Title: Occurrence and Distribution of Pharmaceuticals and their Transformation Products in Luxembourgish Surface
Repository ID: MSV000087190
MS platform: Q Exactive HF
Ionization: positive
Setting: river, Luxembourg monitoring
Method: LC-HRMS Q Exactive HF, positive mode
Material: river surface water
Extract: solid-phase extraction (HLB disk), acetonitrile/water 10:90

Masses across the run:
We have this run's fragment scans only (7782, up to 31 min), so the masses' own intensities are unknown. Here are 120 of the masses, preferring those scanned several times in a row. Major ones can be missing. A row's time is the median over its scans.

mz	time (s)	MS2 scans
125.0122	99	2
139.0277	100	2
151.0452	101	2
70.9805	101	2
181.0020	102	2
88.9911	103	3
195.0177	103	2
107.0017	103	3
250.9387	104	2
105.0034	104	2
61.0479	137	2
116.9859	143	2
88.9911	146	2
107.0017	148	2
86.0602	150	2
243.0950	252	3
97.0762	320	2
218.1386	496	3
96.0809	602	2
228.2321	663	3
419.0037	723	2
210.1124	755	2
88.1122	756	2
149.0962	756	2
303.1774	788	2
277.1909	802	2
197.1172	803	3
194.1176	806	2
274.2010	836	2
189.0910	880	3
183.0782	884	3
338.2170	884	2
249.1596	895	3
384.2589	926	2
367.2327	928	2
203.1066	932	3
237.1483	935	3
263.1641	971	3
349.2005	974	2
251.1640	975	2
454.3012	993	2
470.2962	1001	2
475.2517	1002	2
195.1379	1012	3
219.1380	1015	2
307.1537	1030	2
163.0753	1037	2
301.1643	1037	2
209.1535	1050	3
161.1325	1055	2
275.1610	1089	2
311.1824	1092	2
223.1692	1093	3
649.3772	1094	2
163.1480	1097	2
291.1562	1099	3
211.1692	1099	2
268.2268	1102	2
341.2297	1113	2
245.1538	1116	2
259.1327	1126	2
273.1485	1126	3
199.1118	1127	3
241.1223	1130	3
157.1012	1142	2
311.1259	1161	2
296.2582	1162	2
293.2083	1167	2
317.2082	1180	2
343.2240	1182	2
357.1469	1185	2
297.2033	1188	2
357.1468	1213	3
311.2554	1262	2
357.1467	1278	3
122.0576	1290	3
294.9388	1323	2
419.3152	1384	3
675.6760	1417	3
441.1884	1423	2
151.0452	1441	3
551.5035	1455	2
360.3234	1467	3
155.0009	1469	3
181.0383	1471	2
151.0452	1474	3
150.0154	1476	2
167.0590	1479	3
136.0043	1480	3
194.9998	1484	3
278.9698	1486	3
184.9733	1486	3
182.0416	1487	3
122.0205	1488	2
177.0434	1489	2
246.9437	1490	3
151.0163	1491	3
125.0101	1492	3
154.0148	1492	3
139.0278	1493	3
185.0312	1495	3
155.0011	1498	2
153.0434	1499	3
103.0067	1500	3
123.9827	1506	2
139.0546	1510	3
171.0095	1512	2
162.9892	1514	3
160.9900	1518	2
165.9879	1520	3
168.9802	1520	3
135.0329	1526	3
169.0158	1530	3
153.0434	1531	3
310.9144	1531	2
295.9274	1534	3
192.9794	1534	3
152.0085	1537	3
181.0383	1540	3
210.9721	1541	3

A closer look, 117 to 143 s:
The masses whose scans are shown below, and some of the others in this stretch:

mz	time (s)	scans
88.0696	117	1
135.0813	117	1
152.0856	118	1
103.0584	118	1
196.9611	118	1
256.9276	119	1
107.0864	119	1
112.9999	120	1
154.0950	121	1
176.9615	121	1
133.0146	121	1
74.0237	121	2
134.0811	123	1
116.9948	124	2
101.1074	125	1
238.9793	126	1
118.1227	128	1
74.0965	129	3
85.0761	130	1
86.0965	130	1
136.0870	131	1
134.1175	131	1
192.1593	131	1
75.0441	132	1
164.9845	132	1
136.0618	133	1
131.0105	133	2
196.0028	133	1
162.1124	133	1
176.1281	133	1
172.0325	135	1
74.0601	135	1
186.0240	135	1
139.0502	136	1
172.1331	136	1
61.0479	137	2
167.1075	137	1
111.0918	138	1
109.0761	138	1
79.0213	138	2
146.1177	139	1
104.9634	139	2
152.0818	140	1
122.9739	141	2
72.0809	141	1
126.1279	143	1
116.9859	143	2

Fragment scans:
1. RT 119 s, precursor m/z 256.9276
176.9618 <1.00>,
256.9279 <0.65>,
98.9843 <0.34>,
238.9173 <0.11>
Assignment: Likely inorganic or metal-containing ion. Estimated probability 0.80.

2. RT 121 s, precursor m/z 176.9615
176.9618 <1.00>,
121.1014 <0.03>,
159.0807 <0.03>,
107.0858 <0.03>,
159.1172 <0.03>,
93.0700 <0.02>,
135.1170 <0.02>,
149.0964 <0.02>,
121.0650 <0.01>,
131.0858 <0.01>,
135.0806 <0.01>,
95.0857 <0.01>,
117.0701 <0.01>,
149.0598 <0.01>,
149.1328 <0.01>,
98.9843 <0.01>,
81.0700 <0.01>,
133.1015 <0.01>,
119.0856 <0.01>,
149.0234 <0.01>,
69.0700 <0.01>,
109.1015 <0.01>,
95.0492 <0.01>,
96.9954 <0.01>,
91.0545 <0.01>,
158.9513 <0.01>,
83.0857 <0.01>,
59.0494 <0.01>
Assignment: Mass differences fit H2O to 158.9513, HPO3 to 96.9954.

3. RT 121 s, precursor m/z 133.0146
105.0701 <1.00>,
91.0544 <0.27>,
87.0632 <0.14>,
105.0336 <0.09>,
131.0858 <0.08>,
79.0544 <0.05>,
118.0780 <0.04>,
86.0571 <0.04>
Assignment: Unknown.

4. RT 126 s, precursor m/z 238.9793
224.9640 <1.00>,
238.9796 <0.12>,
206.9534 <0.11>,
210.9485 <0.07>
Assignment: Likely inorganic or metal-containing ion. Estimated probability 0.80.

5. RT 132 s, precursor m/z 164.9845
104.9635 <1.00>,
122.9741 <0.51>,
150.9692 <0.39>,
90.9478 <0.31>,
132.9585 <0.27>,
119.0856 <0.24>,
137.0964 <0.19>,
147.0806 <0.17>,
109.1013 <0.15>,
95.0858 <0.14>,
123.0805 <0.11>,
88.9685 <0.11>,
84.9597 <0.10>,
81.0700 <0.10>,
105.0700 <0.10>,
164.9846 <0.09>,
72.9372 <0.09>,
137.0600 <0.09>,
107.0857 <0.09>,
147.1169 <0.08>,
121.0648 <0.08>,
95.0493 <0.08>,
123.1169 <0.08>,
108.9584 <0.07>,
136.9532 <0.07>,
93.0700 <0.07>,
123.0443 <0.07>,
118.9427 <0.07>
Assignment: Reads as iron adduct ion (FeC3H9O4+). Estimated probability 0.97.

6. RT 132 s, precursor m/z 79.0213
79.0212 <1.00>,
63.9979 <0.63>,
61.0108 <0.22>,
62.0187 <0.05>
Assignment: Dimethyl sulfoxide, C[S+](C)[O-]; C2H6OS, [M+H]+. No standard was run. Estimated probability 0.90.
Peak formulas, by exact mass: 61.0108: C2H5S+ | 79.0212: precursor
Ranked candidates for C2H6OS [M+H]+: Dimethyl sulfoxide, C[S+](C)[O-] (0.90) | none of these (0.10)

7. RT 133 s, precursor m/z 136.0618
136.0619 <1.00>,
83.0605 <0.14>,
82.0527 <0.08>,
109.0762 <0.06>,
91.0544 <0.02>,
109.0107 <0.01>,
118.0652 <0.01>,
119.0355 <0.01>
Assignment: Composition C5H6N5+; not identified further.

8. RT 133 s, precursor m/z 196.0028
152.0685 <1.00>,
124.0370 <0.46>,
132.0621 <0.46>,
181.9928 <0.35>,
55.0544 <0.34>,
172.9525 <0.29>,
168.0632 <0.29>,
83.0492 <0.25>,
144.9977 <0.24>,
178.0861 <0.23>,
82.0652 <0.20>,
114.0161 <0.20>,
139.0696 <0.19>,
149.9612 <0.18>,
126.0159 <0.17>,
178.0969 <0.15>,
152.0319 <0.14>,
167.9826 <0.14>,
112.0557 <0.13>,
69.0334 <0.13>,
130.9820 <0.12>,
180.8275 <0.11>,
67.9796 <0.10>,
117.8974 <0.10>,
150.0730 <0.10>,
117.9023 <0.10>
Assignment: Reads as iron adduct ion (FeC4H12O5+). A better scan would help confirm this. Estimated probability 0.95.

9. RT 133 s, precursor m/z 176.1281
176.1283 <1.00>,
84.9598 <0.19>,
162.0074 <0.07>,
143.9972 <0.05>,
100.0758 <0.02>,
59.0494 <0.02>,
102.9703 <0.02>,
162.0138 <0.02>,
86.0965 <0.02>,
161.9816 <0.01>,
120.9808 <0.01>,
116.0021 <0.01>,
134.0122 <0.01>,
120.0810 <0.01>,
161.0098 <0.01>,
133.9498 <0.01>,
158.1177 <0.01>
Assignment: Tentative composition C8H18NO3+.

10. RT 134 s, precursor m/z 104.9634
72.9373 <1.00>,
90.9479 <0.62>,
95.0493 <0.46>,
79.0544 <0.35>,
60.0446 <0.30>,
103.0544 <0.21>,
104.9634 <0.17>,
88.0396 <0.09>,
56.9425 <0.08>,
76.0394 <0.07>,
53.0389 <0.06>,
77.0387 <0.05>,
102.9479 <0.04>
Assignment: Reads as iron adduct ion (FeCH5O2+). Estimated probability 0.97.

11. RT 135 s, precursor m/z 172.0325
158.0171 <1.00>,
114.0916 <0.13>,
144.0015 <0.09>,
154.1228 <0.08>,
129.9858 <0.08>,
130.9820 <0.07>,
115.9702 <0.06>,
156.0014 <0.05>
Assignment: Likely metal adduct ion. Estimated probability 0.56.

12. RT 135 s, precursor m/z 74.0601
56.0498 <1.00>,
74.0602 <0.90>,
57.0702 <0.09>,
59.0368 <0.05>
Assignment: Ion C3H8NO+, likely [M+H]+ of C3H7NO; structure open. Estimated probability 0.92.
Peak formulas, by exact mass: 56.0498: C3H6N+ | 74.0602: precursor
Ranked candidates for C3H7NO [M+H]+: Aminoacetone, CC(=O)CN (0.51) | none of these (0.49)

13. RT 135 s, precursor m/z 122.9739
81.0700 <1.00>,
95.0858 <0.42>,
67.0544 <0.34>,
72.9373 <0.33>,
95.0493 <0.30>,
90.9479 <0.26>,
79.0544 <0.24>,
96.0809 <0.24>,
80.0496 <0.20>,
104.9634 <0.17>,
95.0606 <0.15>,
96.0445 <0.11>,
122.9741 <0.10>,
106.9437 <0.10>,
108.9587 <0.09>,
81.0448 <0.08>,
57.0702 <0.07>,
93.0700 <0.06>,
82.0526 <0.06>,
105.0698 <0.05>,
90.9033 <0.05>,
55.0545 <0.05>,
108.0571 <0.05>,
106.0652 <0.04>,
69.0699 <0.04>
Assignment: Mass differences fit H2O to 104.9634, CH4O to 90.9479.

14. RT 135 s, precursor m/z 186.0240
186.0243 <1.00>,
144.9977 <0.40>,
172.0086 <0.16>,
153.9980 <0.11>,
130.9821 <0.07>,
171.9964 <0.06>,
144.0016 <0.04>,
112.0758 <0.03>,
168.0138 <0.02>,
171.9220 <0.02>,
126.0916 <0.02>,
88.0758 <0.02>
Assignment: Mass differences fit CH4O to 153.9980.

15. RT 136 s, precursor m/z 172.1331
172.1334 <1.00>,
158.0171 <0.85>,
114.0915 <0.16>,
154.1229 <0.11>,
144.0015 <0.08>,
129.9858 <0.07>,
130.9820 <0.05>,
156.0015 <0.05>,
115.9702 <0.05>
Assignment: Composition C9H18NO2+; not identified further.

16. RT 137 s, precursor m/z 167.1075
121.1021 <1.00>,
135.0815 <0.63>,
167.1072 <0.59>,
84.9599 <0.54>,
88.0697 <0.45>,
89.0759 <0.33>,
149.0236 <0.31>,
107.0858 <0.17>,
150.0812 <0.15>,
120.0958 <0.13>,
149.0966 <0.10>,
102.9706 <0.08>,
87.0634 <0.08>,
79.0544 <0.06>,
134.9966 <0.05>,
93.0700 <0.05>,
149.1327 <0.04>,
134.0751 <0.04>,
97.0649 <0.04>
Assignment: Ion C10H15O2+, likely [M+H]+ of C10H14O2; structure open.

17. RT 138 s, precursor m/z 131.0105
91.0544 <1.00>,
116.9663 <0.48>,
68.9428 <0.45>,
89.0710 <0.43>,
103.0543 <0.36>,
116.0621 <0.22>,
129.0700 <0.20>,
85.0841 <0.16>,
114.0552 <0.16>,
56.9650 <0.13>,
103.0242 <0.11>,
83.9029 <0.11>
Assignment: No confident match or formula.

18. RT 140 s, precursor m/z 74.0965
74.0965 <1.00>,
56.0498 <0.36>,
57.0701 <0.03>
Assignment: Tentative composition C4H12N+. May be an in-source fragment.

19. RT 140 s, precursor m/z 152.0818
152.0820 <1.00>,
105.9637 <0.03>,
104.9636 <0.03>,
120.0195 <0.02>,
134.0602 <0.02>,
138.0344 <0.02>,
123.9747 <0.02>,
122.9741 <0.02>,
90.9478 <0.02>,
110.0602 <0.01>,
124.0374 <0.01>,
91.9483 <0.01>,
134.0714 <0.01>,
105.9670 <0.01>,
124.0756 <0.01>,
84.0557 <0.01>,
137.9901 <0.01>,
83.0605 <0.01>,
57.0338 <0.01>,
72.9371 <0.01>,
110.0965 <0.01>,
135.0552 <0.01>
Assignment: Tentative composition C7H10N3O+.

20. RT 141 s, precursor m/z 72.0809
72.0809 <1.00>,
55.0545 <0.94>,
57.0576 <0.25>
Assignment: Composition C4H10N+; not identified further. Estimated probability 1.00.
Peak formulas, by exact mass: 55.0545: C4H7+ | 72.0809: precursor

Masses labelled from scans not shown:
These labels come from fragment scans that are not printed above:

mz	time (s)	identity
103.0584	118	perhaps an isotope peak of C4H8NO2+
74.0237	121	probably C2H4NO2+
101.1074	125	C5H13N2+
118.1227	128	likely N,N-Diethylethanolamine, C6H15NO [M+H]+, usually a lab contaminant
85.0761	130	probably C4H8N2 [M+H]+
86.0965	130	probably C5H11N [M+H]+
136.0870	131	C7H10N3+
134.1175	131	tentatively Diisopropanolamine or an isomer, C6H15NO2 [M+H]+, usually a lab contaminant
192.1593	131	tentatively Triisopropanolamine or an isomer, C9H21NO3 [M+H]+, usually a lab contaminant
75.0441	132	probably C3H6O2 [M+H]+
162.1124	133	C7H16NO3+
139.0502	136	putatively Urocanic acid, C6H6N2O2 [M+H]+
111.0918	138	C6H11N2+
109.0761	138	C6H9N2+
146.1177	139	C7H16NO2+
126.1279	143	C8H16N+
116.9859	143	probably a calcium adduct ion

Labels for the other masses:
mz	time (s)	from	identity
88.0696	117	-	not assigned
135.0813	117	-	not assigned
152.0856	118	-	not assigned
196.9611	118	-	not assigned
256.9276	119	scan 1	probably an inorganic or metal-containing ion
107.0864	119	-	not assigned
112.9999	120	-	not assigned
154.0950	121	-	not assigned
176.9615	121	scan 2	not assigned
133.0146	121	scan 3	not assigned
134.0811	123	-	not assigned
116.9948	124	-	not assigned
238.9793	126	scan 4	probably an inorganic or metal-containing ion
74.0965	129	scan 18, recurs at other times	tentatively C4H12N+ (perhaps background, or a peak's tail)
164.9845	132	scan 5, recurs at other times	probably an iron adduct ion (perhaps background, or a peak's tail)
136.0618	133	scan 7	probably C5H6N5+
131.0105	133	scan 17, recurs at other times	not assigned (perhaps background, or a peak's tail)
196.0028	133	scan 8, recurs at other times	probably an iron adduct ion (perhaps background, or a peak's tail)
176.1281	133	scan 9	tentatively C8H18NO3+
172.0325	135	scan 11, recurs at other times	probably a metal adduct ion (perhaps background, or a peak's tail)
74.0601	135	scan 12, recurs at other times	probably C3H7NO [M+H]+ (perhaps background, or a peak's tail)
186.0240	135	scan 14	not assigned
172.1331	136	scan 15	probably C9H18NO2+
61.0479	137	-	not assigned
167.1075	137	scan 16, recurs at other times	probably C10H14O2 [M+H]+ (perhaps background, or a peak's tail)
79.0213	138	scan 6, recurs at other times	Dimethyl sulfoxide, C2H6OS [M+H]+, usually a lab contaminant (perhaps background, or a peak's tail)
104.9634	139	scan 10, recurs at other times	probably an iron adduct ion (perhaps background, or a peak's tail)
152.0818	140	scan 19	tentatively C7H10N3O+
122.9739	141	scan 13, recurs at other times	not assigned (perhaps background, or a peak's tail)
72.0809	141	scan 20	C4H10N+